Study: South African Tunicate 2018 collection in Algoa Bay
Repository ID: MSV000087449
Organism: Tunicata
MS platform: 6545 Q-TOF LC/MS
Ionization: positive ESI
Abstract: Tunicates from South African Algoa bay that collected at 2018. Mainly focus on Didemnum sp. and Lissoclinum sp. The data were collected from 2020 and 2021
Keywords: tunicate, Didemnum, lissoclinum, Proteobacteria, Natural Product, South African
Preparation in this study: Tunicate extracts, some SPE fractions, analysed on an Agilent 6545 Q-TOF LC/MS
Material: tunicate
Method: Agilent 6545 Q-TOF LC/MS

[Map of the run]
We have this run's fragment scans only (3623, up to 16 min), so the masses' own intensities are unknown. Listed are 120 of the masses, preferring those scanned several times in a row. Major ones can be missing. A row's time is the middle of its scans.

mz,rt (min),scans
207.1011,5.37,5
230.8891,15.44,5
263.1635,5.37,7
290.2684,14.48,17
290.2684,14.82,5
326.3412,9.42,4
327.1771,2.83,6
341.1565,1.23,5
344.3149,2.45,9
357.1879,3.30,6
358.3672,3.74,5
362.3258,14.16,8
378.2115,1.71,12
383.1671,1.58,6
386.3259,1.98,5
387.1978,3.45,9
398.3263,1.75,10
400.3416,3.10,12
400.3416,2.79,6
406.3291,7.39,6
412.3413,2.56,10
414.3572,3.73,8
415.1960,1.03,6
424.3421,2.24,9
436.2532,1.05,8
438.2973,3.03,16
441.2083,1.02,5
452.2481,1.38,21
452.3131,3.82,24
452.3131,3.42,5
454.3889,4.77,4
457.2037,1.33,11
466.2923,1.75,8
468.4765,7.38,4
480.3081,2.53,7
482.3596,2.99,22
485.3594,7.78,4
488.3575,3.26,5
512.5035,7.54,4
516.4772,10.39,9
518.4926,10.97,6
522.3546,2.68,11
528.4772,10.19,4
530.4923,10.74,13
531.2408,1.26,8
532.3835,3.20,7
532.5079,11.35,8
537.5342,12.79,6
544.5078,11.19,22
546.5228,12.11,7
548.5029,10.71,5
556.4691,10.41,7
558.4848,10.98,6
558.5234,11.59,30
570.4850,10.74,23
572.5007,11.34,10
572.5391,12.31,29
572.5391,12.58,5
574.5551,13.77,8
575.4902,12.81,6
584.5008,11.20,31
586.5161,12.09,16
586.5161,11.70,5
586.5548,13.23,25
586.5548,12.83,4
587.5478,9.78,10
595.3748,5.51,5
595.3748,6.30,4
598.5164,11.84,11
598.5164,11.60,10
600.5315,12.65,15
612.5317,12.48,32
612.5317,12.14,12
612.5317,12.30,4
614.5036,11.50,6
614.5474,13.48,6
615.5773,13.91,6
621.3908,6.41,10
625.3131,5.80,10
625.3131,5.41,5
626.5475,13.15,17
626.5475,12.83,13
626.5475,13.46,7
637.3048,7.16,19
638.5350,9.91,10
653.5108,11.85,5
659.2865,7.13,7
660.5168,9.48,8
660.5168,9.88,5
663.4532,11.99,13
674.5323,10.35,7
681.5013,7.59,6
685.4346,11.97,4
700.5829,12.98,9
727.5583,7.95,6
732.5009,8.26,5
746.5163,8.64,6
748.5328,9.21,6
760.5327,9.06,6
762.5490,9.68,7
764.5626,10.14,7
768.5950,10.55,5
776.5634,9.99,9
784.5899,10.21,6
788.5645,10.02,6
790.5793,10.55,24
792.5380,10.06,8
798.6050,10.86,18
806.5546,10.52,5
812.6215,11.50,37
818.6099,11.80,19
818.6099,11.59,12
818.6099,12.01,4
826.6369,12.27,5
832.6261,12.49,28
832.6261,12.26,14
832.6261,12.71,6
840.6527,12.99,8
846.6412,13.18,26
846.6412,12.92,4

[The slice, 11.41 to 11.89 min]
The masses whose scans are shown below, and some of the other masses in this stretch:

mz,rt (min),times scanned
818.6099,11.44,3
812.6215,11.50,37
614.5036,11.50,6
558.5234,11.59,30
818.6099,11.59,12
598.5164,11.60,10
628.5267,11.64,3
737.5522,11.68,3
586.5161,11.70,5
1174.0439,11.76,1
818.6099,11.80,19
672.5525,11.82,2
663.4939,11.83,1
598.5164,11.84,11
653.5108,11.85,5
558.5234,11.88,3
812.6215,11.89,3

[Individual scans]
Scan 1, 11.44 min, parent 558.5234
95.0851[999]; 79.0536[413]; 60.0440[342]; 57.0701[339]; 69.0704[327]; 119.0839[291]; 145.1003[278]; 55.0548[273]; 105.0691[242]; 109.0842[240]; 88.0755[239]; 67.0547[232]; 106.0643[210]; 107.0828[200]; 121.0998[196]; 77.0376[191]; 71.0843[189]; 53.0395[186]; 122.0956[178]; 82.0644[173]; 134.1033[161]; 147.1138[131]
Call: Best ion formula, uncertain: C37H68NO2+. This scan alone may not settle the call. Estimated probability 0.69.
Peak assignments:
m/z 145.1003 C11H13+
m/z 122.0956 C8H12N+
m/z 106.0643 C7H8N+
m/z 105.0691 C8H9+
m/z 95.0851 C7H11+
m/z 88.0755 C4H10NO+
m/z 82.0644 C5H8N+
m/z 79.0536 C6H7+
m/z 77.0376 C6H5+
m/z 69.0704 C5H9+
m/z 67.0547 C5H7+
m/z 60.0440 C2H6NO+
m/z 57.0701 C4H9+
m/z 55.0548 C4H7+
m/z 53.0395 C4H5+

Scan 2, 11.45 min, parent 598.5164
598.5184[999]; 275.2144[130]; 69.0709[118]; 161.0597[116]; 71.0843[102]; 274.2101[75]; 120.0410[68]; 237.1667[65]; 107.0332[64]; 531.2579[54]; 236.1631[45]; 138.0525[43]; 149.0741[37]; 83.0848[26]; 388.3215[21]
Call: Fragments with one fitting formula: 107.0332 C3H7O4+, 83.0848 C6H11+.

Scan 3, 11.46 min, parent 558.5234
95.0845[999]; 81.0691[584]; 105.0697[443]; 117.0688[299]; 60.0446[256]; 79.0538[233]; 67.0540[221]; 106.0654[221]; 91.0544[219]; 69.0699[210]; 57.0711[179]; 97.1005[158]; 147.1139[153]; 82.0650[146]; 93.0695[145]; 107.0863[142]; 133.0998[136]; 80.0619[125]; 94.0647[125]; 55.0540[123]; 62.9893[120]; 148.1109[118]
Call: Best ion formula, uncertain: C37H68NO2+. This scan alone may not settle the call. Estimated probability 0.73.
Peak assignments:
m/z 107.0863 C8H11+
m/z 106.0654 C7H8N+
m/z 105.0697 C8H9+
m/z 97.1005 C7H13+
m/z 95.0845 C7H11+
m/z 94.0647 C6H8N+
m/z 93.0695 C7H9+
m/z 91.0544 C7H7+
m/z 82.0650 C5H8N+
m/z 81.0691 C6H9+
m/z 79.0538 C6H7+
m/z 69.0699 C5H9+
m/z 67.0540 C5H7+
m/z 60.0446 C2H6NO+
m/z 55.0540 C4H7+

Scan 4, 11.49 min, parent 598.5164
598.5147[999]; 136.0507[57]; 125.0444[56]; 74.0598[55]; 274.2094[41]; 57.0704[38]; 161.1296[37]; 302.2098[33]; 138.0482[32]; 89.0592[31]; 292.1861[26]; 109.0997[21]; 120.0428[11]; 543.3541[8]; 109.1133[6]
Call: Fragments with one fitting formula: 89.0592 C4H9O2+, 74.0598 C3H8NO+, 57.0704 C4H9+.

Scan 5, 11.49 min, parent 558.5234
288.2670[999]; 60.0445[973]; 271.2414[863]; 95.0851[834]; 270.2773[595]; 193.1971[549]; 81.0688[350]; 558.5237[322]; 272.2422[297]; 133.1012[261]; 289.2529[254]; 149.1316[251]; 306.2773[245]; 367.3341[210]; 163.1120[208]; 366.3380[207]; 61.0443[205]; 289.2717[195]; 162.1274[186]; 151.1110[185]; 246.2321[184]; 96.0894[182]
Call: Best ion formula, uncertain: C37H68NO2+. This scan alone may not settle the call. Estimated probability 0.76.
Peak assignments:
m/z 558.5237 C37H68NO2+ precursor
m/z 366.3380 C23H44NO2+
m/z 306.2773 C20H36NO+
m/z 289.2529 C20H33O+
m/z 288.2670 C20H34N+
m/z 271.2414 C20H31+
m/z 163.1120 C11H15O+
m/z 162.1274 C11H16N+
m/z 151.1110 C10H15O+
m/z 149.1316 C11H17+
m/z 133.1012 C10H13+
m/z 95.0851 C7H11+
m/z 60.0445 C2H6NO+

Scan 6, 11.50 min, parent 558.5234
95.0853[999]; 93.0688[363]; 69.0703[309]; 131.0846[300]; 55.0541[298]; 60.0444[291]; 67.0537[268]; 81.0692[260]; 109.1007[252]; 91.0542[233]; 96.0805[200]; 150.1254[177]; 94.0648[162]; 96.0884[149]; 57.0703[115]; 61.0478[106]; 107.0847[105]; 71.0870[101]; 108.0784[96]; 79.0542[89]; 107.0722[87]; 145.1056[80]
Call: Best ion formula, uncertain: C37H68NO2+. This scan alone may not settle the call. Estimated probability 0.78.
Peak assignments:
m/z 131.0846 C10H11+
m/z 109.1007 C8H13+
m/z 107.0847 C8H11+
m/z 96.0805 C6H10N+
m/z 95.0853 C7H11+
m/z 94.0648 C6H8N+
m/z 93.0688 C7H9+
m/z 91.0542 C7H7+
m/z 81.0692 C6H9+
m/z 79.0542 C6H7+
m/z 69.0703 C5H9+
m/z 67.0537 C5H7+
m/z 60.0444 C2H6NO+
m/z 57.0703 C4H9+
m/z 55.0541 C4H7+

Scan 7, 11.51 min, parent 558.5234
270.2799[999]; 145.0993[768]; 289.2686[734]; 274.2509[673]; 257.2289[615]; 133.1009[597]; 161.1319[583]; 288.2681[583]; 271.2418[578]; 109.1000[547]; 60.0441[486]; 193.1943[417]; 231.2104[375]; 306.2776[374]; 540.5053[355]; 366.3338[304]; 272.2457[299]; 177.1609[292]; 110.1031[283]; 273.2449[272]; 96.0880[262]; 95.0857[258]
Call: Best ion formula, uncertain: C37H68NO2+. This scan alone may not settle the call.

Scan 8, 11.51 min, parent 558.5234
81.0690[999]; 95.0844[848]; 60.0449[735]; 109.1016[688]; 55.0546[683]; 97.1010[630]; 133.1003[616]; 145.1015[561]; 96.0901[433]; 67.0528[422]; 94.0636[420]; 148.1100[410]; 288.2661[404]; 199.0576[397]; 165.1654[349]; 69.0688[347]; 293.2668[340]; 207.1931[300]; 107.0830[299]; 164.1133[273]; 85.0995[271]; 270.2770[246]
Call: Best ion formula, uncertain: C37H68NO2+. This scan alone may not settle the call.

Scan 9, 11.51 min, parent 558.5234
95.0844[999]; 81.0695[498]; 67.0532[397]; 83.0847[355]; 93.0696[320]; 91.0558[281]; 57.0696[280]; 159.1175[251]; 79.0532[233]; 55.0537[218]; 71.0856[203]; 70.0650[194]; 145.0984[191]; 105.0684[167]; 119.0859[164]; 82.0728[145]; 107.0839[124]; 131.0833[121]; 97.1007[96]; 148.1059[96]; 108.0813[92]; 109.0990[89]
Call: Best ion formula, uncertain: C37H68NO2+. This scan alone may not settle the call. Estimated probability 0.80.
Peak assignments:
m/z 159.1175 C12H15+
m/z 119.0859 C9H11+
m/z 108.0813 C7H10N+
m/z 97.1007 C7H13+
m/z 93.0696 C7H9+
m/z 83.0847 C6H11+
m/z 81.0695 C6H9+
m/z 79.0532 C6H7+
m/z 71.0856 C5H11+
m/z 70.0650 C4H8N+
m/z 67.0532 C5H7+
m/z 57.0696 C4H9+
m/z 55.0537 C4H7+

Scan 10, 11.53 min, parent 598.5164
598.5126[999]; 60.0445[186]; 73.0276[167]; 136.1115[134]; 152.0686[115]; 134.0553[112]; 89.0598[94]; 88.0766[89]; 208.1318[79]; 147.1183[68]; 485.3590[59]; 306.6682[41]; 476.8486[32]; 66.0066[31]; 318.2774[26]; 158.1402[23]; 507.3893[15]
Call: Best ion formula, uncertain: C37H69NNaO3+. Another ion of the same compound would help confirm this. Estimated probability 0.58.
Peak assignments:
m/z 598.5126 C37H69NNaO3+ precursor
m/z 208.1318 C10H19NNaO2+
m/z 152.0686 C6H11NNaO2+
m/z 136.1115 C9H14N+
m/z 88.0766 C4H10NO+
m/z 73.0276 C3H5O2+
m/z 60.0445 C2H6NO+

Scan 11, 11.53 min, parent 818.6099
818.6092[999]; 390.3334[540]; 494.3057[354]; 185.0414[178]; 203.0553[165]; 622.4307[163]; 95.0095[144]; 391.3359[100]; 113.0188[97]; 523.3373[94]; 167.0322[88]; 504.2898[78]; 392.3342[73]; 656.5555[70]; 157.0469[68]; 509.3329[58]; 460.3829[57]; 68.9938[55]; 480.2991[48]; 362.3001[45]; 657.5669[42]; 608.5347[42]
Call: Tentatively the lipid HexCer 40:3;O3 (C46H85NO9, [M+Na]+). Estimated probability 0.57.
Peak assignments:
m/z 818.6092 C46H85NNaO9+ precursor
m/z 657.5669 C39H77O7+
m/z 656.5555 C40H75NNaO4+
m/z 494.3057 C25H45NNaO7+
m/z 390.3334 C23H45NNaO2+
m/z 203.0553 C8H11O6+
m/z 185.0414 C6H10NaO5+
m/z 167.0322 C6H8NaO4+
m/z 157.0469 C5H10NaO4+
m/z 95.0095 C3H4NaO2+
m/z 68.9938 CH2NaO2+

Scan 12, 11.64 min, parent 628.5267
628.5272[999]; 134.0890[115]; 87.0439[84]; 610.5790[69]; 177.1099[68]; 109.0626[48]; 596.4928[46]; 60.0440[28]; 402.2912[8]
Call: Fragments with one fitting formula: 87.0439 C4H7O2+, 60.0440 C2H6NO+.

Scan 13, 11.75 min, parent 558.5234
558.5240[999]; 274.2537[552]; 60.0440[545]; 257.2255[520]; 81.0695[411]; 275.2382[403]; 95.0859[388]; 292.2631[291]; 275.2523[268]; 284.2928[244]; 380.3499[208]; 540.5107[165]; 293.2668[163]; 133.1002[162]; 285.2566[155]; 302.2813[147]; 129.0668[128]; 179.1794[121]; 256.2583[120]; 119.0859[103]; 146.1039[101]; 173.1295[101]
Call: Best ion formula, uncertain: C37H68NO2+. Estimated probability 0.78.
Peak assignments:
m/z 558.5240 C37H68NO2+ precursor
m/z 540.5107 C37H66NO+ (loss of H2O)
m/z 380.3499 C24H46NO2+
m/z 292.2631 C19H34NO+
m/z 285.2566 C21H33+
m/z 275.2382 C19H31O+
m/z 274.2537 C19H32N+
m/z 257.2255 C19H29+
m/z 179.1794 C13H23+
m/z 133.1002 C10H13+
m/z 119.0859 C9H11+
m/z 95.0859 C7H11+
m/z 81.0695 C6H9+
m/z 60.0440 C2H6NO+

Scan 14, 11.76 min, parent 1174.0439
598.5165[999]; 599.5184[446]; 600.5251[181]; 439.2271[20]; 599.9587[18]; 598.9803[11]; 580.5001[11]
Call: Best ion formula, uncertain: C74H138N2NaO6+. Another ion of the same compound would help confirm this. Some main peaks are unassigned, so the spectrum may be mixed.

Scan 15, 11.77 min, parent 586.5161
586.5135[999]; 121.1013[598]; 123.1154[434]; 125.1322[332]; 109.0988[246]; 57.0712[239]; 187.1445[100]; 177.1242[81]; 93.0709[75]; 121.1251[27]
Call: Fragments with one fitting formula: 125.1322 C9H17+, 121.1013 C9H13+.

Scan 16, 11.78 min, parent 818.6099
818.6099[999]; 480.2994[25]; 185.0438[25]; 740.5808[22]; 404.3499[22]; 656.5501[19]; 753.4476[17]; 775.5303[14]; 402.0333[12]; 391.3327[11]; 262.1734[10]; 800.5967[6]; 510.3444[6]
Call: Best ion formula, uncertain: C48H85NO7P+. This scan alone may not settle the call.

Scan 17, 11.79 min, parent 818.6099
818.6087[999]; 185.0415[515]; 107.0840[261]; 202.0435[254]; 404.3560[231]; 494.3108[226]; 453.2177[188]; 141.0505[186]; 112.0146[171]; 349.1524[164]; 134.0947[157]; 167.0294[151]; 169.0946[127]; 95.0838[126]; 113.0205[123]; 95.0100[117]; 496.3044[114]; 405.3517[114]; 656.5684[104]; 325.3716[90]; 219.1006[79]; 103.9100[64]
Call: The ion is C48H85NO7P+. This scan alone may not settle the call.

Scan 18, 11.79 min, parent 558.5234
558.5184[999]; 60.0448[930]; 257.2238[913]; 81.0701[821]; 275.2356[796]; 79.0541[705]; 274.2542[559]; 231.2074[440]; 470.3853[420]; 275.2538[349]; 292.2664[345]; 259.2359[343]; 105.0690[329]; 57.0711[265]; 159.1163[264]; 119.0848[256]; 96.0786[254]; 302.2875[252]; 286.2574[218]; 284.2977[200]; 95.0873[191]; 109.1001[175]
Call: Fragments with one fitting formula: 159.1163 C12H15+, 119.0848 C9H11+, 105.0690 C8H9+, 81.0701 C6H9+, 79.0541 C6H7+, 60.0448 C2H6NO+.

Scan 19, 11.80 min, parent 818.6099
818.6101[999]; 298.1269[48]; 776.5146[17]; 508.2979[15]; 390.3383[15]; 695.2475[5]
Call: The ion is C48H85NO7P+. This scan alone may not settle the call.

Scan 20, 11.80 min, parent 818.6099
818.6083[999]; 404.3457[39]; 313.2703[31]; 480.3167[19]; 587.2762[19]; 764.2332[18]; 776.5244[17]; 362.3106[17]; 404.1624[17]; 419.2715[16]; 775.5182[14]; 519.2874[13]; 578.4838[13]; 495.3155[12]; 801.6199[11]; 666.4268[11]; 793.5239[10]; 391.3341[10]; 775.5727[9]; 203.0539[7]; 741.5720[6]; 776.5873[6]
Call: The ion is C48H85NO7P+. This scan alone may not settle the call.

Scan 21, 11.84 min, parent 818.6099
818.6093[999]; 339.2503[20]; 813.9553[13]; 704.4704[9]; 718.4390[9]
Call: Best ion formula, uncertain: C48H85NO7P+. This scan alone may not settle the call.

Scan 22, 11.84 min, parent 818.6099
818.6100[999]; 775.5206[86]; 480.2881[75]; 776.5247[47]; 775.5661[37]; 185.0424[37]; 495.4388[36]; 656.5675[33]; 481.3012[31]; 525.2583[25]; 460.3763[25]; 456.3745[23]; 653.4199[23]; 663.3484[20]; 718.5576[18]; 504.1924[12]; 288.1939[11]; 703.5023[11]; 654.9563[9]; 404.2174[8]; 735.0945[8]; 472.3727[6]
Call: Best ion formula, uncertain: C48H85NO7P+. This scan alone may not settle the call.

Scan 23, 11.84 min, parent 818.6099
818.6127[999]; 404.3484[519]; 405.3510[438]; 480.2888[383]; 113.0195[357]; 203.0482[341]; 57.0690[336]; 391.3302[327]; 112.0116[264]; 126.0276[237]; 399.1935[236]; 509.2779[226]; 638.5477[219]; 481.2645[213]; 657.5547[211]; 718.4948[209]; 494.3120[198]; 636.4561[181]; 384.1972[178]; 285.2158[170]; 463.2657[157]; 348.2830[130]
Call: Neutral losses: C6H12O6 to 638.5477. Fragments with one fitting formula: 57.0690 C4H9+.

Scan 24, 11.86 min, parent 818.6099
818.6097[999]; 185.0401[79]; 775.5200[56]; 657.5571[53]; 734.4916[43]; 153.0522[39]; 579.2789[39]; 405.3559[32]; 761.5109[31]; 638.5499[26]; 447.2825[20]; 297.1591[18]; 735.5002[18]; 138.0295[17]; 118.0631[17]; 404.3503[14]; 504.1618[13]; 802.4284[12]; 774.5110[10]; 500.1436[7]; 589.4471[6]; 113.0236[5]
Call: Best ion formula, uncertain: C48H85NO7P+. This scan alone may not settle the call.

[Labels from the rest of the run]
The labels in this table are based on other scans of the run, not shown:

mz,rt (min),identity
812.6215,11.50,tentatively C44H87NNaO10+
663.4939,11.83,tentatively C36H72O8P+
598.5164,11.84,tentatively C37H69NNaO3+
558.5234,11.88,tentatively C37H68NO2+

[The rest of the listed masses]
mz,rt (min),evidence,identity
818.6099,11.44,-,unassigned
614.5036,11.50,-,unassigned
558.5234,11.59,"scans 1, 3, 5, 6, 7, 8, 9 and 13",tentatively C37H68NO2+
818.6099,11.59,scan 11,"tentatively HexCer 40:3;O3, C46H85NO9 [M+Na]+"
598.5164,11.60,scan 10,tentatively C37H69NNaO3+
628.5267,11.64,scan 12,unassigned
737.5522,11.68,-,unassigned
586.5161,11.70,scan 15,unassigned
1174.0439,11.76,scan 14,tentatively C74H138N2NaO6+ (the spectrum may be mixed)
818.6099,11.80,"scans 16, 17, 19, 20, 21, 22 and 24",tentatively C48H85NO7P+
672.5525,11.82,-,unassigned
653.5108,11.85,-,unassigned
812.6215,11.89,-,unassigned